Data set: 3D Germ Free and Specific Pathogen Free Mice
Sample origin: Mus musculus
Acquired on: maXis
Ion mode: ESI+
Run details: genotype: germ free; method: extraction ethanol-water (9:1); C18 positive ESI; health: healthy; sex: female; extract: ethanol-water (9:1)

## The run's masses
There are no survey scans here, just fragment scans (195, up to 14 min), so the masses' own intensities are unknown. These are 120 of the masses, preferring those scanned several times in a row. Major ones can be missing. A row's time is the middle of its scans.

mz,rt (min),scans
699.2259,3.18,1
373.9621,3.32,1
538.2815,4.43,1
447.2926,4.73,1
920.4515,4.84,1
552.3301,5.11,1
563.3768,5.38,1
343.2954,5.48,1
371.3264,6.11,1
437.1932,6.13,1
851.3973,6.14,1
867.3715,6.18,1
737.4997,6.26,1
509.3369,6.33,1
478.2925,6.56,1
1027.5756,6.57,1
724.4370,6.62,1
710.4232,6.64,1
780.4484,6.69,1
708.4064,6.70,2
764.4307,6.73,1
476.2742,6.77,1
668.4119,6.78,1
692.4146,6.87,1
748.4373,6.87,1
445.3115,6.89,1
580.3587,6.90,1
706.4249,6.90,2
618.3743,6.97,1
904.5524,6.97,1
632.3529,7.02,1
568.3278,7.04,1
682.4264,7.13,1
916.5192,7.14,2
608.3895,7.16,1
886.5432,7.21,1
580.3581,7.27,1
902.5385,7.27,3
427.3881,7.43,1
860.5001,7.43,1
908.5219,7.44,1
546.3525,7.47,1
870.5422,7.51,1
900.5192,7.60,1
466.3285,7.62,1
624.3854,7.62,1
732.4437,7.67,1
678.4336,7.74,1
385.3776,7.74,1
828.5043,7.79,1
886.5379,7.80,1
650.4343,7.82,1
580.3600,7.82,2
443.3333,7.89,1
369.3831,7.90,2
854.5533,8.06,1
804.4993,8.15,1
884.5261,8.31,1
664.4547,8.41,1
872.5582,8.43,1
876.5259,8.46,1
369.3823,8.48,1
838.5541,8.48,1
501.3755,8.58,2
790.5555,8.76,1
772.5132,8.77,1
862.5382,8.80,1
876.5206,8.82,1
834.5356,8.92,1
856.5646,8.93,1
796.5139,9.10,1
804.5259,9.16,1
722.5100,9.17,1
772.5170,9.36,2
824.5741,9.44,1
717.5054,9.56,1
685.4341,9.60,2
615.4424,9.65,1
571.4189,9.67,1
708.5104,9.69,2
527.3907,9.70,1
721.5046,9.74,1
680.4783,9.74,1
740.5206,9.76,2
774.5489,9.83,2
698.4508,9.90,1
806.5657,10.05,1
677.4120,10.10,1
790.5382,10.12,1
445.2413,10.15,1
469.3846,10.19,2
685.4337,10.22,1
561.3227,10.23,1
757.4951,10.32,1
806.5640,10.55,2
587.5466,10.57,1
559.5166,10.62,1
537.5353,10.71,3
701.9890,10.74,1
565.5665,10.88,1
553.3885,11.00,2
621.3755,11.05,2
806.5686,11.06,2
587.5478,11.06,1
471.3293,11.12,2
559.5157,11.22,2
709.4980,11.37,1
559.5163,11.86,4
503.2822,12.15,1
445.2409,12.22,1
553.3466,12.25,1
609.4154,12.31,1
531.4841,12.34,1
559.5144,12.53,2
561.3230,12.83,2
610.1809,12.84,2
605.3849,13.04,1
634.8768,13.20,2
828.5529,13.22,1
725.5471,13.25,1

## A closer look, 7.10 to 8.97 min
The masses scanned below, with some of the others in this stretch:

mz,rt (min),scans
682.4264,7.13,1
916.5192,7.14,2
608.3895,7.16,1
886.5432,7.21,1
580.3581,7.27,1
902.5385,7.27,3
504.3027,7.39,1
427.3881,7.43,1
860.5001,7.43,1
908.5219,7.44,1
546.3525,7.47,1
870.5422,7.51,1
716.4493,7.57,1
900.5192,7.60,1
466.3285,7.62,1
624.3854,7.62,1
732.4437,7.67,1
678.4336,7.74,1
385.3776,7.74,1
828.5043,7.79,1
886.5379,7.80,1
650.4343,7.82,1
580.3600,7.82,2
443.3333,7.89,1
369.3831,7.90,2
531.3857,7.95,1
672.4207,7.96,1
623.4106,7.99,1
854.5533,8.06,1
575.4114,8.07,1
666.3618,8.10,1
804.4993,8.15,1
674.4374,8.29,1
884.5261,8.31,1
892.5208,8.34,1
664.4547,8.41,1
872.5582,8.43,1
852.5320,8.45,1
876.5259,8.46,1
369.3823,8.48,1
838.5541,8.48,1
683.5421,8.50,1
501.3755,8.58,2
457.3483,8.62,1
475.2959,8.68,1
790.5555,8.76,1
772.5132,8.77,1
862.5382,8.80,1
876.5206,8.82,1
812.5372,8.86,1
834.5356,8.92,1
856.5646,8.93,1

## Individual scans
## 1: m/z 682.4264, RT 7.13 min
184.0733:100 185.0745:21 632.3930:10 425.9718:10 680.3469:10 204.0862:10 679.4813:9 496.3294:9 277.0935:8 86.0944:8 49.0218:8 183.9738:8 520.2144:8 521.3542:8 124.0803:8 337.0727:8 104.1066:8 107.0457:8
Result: Fragments with one fitting formula: 104.1066 C5H14NO+. No confident formula. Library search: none.

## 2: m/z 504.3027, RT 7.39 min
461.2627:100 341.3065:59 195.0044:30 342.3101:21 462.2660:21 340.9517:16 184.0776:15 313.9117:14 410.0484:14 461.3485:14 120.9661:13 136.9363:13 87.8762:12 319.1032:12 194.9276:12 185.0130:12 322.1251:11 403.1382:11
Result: The ion is C23H48NNaO7P+. A better scan would help confirm this.

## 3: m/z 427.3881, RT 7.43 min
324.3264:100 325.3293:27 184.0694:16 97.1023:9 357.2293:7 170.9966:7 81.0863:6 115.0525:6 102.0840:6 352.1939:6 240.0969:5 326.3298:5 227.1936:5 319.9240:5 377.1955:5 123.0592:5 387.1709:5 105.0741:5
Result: Best ion formula, uncertain: C25H51N2O3+. (p = 0.59).
Annotated peaks:
- 324.3264 C21H42NO+
Chance of each structure for C25H50N2O3 [M+H]+:
- carboxymethyl-dimethyl-[3-(octadecanoylamino)propyl]azanium, CCCCCCCCCCCCCCCCCC(=O)NCCC[N+](C)(C)CC(=O)[O-] 20%
- CC(C)CCCCCCCCCCCCCCC(=O)NCCC[N+](C)(C)CC(=O)[O-] 4%
- other 76%

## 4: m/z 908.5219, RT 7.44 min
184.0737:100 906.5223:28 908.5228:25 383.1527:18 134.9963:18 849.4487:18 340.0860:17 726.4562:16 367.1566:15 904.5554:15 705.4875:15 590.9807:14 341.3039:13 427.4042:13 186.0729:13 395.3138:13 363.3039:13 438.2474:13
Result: Best ion formula, uncertain: C46H80NNaO13P+. This ion alone may not settle the call. (p = 0.61).
Annotated peaks:
- 908.5228 C46H80NNaO13P+ (precursor)
- 849.4487 C43H71NaO13P+
- 341.3039 C21H41O3+
- 186.0729 C6H13NNaO4+

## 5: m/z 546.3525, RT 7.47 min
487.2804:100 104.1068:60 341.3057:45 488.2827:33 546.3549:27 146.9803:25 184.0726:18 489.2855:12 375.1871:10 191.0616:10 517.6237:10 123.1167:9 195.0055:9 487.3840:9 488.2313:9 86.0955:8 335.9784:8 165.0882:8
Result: Tentatively the lipid LPC 18:0 (C26H54NO7P, [M+Na]+). (p = 0.52).
Annotated peaks:
- 546.3549 C26H54NNaO7P+ (precursor)
- 487.2804 C23H45NaO7P+
- 341.3057 C21H41O3+
- 165.0882 C8H14NaO2+
- 123.1167 C9H15+
- 104.1068 C5H14NO+
- 86.0955 C5H12N+

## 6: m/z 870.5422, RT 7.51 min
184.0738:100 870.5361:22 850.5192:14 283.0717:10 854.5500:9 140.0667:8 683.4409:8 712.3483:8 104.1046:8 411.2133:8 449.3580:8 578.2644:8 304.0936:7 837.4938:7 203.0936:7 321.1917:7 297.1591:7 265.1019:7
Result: Best ion formula, uncertain: C46H81NO12P+. A better scan would help confirm this. (p = 0.68).
Annotated peaks:
- 411.2133 C18H36O8P+
- 321.1917 C15H29O7+
- 304.0936 C12H19NO6P+
- 283.0717 C13H16O5P+
- 265.1019 C21H13+

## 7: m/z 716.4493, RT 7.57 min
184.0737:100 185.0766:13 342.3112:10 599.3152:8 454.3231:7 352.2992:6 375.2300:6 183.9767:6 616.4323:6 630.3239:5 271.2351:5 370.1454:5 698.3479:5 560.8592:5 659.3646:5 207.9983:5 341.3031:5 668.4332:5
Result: Best ion formula, uncertain: C37H67NO10P+. (p = 0.57).
Annotated peaks:
- 616.4323 C33H63NO7P+
- 341.3031 C21H41O3+

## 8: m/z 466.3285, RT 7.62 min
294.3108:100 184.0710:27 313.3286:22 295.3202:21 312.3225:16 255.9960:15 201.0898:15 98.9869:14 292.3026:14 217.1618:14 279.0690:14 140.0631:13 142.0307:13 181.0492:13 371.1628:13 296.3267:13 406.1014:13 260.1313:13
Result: Best ion formula, uncertain: C23H49NO6P+.

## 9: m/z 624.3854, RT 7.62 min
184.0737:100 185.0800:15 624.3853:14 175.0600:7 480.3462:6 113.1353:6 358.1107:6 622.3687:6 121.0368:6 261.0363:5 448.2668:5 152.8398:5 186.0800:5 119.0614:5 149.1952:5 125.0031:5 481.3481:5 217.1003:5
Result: Best ion formula, uncertain: C30H59NO10P+. (p = 0.60).
Annotated peaks:
- 624.3853 C30H59NO10P+ (precursor)
- 480.3462 C24H51NO6P+
- 448.2668 C18H43NO9P+
- 261.0363 C6H14O9P+
- 217.1003 C17H13+
- 175.0600 C7H11O5+

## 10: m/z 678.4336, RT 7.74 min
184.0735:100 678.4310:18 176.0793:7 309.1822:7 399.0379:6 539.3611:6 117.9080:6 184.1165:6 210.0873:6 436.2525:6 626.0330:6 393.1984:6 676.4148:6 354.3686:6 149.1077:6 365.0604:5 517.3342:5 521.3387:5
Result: Tentatively the lipid PS 28:1 (C34H64NO10P, [M+H]+). (p = 0.64).
Annotated peaks:
- 678.4310 C34H65NO10P+ (precursor)
- 309.1822 C14H30O5P+

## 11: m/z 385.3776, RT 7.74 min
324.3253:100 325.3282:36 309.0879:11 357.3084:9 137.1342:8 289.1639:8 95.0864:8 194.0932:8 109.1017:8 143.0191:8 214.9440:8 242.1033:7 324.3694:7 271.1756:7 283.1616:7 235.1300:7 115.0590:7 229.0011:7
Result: Best ion formula, uncertain: C23H49N2O2+. A better scan would help confirm this. (p = 0.79).
Annotated peaks:
- 324.3253 C21H42NO+
- 109.1017 C8H13+
- 95.0864 C7H11+
Chance of each structure for C23H48N2O2 [M+H]+:
- N,N-dimethyl-3-(octadecanoylamino)propan-1-amine oxide, CCCCCCCCCCCCCCCCCC(=O)NCCC[N+](C)(C)[O-] 13%
- other 87%

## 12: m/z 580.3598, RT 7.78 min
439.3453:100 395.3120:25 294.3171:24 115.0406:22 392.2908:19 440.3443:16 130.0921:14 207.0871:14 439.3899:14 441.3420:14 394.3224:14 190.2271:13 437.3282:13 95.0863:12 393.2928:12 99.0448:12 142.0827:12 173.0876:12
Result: Best ion formula, uncertain: C28H55NO9P+. A better scan would help confirm this.

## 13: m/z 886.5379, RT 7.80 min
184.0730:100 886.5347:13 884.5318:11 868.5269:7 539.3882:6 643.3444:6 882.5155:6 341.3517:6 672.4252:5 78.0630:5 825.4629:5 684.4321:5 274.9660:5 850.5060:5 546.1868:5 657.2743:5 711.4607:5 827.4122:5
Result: Best ion formula, uncertain: C46H81NO13P+. A better scan would help confirm this. (p = 0.75).
Annotated peaks:
- 711.4607 C39H68O9P+
- 672.4252 C35H63NO9P+
- 643.3444 C29H56O13P+

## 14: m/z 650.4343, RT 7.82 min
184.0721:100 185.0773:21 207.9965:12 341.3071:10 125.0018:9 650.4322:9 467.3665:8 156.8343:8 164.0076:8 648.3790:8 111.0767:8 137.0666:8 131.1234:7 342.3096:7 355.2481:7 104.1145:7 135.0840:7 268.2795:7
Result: Best ion formula, uncertain: C33H65NO9P+. A better scan would help confirm this. (p = 0.81).
Annotated peaks:
- 650.4322 C33H65NO9P+ (precursor)
- 467.3665 C28H52O3P+
- 355.2481 C20H35O5+

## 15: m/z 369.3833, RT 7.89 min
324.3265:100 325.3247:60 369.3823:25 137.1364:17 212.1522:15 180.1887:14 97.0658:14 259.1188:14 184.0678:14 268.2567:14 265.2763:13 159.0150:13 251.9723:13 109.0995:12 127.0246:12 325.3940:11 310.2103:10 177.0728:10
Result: Best ion formula, uncertain: C23H49N2O+.

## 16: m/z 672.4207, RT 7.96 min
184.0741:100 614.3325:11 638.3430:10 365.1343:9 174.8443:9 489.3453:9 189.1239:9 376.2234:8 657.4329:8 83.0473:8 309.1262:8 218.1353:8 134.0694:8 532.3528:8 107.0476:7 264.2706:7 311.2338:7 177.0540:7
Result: Best ion formula, uncertain: C33H64NNaO9P+. A better scan would help confirm this. (p = 0.82).
Annotated peaks:
- 532.3528 C31H51NO4P+
- 489.3453 C28H51NaO3P+
- 189.1239 C11H18NaO+
- 177.0540 C10H9O3+
- 107.0476 C5H8NaO+
- 83.0473 C3H8NaO+

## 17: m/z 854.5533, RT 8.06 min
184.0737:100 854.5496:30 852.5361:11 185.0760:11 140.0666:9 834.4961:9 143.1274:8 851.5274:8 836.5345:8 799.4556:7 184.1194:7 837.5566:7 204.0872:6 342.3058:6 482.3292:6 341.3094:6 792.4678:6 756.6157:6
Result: Ion C46H81NO11P+, likely [M+H]+ of C46H80NO11P; structure open. (p = 0.78).
Annotated peaks:
- 854.5496 C46H81NO11P+ (precursor)
- 482.3292 C30H44NO4+
- 204.0872 C8H14NO5+

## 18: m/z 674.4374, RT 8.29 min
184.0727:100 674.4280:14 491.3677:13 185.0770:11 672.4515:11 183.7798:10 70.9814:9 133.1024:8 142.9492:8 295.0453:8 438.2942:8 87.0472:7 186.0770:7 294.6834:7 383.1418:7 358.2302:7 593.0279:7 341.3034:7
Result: Best ion formula, uncertain: C35H65NO9P+. (p = 0.74). Likely class: Glycerophospholipids.
Annotated peaks:
- 341.3034 C21H41O3+

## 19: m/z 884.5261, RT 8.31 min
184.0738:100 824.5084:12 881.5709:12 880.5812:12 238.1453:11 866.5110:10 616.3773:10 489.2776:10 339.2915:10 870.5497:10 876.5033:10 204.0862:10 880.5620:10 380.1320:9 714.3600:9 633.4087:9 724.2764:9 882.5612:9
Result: Neutral losses: C2H4O2 to 824.5084. No confident formula. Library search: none.

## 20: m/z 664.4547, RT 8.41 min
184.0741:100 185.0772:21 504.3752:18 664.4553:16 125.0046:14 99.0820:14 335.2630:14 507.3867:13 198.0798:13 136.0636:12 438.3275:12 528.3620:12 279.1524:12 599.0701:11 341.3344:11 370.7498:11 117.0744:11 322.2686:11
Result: Best ion formula, uncertain: C34H67NO9P+. A better scan would help confirm this. (p = 0.70).
Annotated peaks:
- 664.4553 C34H67NO9P+ (precursor)
- 504.3752 C31H53O3P+•
- 438.3275 C26H47O3P+•

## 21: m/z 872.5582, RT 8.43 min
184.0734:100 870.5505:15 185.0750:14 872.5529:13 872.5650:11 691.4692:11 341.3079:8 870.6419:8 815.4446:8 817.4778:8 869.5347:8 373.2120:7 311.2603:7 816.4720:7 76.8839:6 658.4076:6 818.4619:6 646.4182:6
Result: Best ion formula, uncertain: C46H83NO12P+. A better scan would help confirm this. (p = 0.77).
Annotated peaks:
- 872.5650 C46H83NO12P+ (precursor)
- 691.4692 C40H68O7P+
- 658.4076 C34H61NO9P+
- 373.2120 C19H34O5P+

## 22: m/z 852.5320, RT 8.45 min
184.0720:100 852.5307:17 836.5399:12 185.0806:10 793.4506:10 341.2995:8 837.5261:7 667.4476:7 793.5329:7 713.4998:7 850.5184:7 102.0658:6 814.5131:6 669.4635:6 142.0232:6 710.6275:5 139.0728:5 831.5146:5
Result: Best ion formula, uncertain: C46H79NO11P+. A better scan would help confirm this. (p = 0.77).
Annotated peaks:
- 852.5307 C46H79NO11P+ (precursor)
- 669.4635 C41H66O5P+
- 185.0806 C9H13O4+

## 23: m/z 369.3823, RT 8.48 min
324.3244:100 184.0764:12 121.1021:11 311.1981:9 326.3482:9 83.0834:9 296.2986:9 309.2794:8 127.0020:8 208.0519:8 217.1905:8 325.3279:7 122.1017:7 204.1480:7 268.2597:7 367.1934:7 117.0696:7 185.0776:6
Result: Best ion formula, uncertain: C23H49N2O+. (p = 0.66).
Annotated peaks:
- 324.3244 C21H42NO+
- 121.1021 C9H13+
Chance of each structure for C23H48N2O [M+H]+:
- Stearamidopropyl dimethylamine, CCCCCCCCCCCCCCCCCC(=O)NCCCN(C)C 31%
- N-[3-(dimethylamino)propyl]-16-methylheptadecanamide, CC(C)CCCCCCCCCCCCCCC(=O)NCCCN(C)C 8%
- N-[1-(dimethylamino)propan-2-yl]octadecanamide, CCCCCCCCCCCCCCCCCC(=O)NC(C)CN(C)C 3%
- other 58%

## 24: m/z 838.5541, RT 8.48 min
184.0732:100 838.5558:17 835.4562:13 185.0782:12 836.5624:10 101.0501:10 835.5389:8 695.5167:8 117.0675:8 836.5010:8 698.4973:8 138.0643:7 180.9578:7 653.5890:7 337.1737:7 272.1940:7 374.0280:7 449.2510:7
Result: Tentatively the lipid PC 38:6;O2 (C46H80NO10P, [M+H]+). A better scan would help confirm this. (p = 0.66).
Annotated peaks:
- 838.5558 C46H81NO10P+ (precursor)
- 695.5167 C44H72O4P+
- 653.5890 C44H77O3+

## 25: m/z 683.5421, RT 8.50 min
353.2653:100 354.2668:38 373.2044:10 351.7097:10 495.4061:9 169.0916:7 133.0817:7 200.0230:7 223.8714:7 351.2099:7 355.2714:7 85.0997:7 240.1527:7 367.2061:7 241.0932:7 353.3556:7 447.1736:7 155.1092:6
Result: The ion is C38H76NaO8+. A better scan would help confirm this. (p = 0.92).
Annotated peaks:
- 353.2653 C19H38NaO4+
- 241.0932 C8H17O8+

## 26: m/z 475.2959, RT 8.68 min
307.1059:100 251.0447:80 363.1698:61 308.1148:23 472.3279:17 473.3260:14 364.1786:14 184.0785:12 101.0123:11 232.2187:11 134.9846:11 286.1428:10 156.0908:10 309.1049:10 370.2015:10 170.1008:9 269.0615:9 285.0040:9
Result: Best ion formula, uncertain: C28H44O4P+. A better scan would help confirm this.

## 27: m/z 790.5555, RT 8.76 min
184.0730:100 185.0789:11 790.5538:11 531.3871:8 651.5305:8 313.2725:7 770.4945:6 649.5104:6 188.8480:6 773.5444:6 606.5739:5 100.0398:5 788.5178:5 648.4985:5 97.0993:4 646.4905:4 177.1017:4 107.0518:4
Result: Tentatively the lipid PC 34:2;O2 (C42H80NO10P, [M+H]+). (p = 0.57).
Annotated peaks:
- 790.5538 C42H81NO10P+ (precursor)
- 651.5305 C36H76O7P+
- 648.4985 C35H71NO7P+
- 313.2725 C19H37O3+
- 100.0398 C4H6NO2+

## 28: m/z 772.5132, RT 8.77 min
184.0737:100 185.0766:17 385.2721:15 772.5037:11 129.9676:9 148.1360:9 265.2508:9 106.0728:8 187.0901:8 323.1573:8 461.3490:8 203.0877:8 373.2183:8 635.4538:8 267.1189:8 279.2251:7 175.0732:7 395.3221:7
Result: Best ion formula, uncertain: C41H75NO10P+. (p = 0.57).
Annotated peaks:
- 772.5037 C41H75NO10P+ (precursor)
- 461.3490 C25H49O7+
- 373.2183 C26H29O2+

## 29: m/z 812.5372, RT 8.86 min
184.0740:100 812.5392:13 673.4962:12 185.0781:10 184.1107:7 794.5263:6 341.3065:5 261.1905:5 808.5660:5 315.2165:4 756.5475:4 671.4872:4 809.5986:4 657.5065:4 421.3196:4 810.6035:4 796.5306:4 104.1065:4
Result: Tentatively the lipid PS 38:4 (C44H78NO10P, [M+H]+). A better scan would help confirm this. (p = 0.64).
Annotated peaks:
- 812.5392 C44H79NO10P+ (precursor)
- 673.4962 C41H70O5P+
- 341.3065 C21H41O3+
- 315.2165 C17H31O5+
- 184.1107 C6H19NO3P+

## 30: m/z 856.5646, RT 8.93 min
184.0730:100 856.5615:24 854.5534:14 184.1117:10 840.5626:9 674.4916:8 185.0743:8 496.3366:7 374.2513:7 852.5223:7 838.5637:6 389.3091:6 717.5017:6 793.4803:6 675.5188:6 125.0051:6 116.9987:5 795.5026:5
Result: Tentatively the lipid PC 38:5;O3 (C46H82NO11P, [M+H]+). (p = 0.57).
Annotated peaks:
- 856.5615 C46H83NO11P+ (precursor)
- 838.5637 C46H81NO10P+
- 675.5188 C41H71O7+
- 674.4916 C40H69NO5P+
- 496.3366 C24H51NO7P+
- 184.1117 C13H14N+

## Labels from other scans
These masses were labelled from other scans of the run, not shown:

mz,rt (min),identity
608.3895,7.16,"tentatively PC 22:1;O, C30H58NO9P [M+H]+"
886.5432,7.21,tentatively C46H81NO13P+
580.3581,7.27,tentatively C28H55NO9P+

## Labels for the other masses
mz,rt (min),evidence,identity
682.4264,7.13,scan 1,unlabelled
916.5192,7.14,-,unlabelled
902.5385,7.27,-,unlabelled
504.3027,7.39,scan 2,probably C23H48NNaO7P+
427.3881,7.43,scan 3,tentatively C25H51N2O3+
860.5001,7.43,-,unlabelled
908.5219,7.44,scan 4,tentatively C46H80NNaO13P+
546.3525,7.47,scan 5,"tentatively LPC 18:0, C26H54NO7P [M+Na]+"
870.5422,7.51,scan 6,tentatively C46H81NO12P+
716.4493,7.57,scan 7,tentatively C37H67NO10P+
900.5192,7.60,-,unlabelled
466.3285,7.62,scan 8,tentatively C23H49NO6P+
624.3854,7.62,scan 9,tentatively C30H59NO10P+
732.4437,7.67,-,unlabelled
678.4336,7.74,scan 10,"tentatively PS 28:1, C34H64NO10P [M+H]+"
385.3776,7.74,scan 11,tentatively C23H49N2O2+
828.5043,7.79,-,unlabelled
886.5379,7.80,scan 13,tentatively C46H81NO13P+
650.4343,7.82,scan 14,tentatively C33H65NO9P+
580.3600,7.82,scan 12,tentatively C28H55NO9P+
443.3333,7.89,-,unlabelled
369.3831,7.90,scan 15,tentatively C23H49N2O+
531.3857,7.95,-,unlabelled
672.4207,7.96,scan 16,tentatively C33H64NNaO9P+
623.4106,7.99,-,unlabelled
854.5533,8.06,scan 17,probably C46H80NO11P [M+H]+
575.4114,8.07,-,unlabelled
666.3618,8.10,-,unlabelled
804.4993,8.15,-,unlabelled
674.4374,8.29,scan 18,tentatively C35H65NO9P+
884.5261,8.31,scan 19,unlabelled
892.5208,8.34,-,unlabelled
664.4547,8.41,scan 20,tentatively C34H67NO9P+
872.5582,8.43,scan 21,tentatively C46H83NO12P+
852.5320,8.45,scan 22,tentatively C46H79NO11P+
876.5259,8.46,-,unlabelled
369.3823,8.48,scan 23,tentatively C23H49N2O+
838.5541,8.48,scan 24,"tentatively PC 38:6;O2, C46H80NO10P [M+H]+"
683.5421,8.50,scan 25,probably C38H76NaO8+
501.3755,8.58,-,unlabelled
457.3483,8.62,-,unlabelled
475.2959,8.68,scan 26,tentatively C28H44O4P+
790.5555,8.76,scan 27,"tentatively PC 34:2;O2, C42H80NO10P [M+H]+"
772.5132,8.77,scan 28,tentatively C41H75NO10P+
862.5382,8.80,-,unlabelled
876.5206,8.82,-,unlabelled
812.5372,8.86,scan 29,"tentatively PS 38:4, C44H78NO10P [M+H]+"
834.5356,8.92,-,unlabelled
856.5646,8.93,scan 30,"tentatively PC 38:5;O3, C46H82NO11P [M+H]+"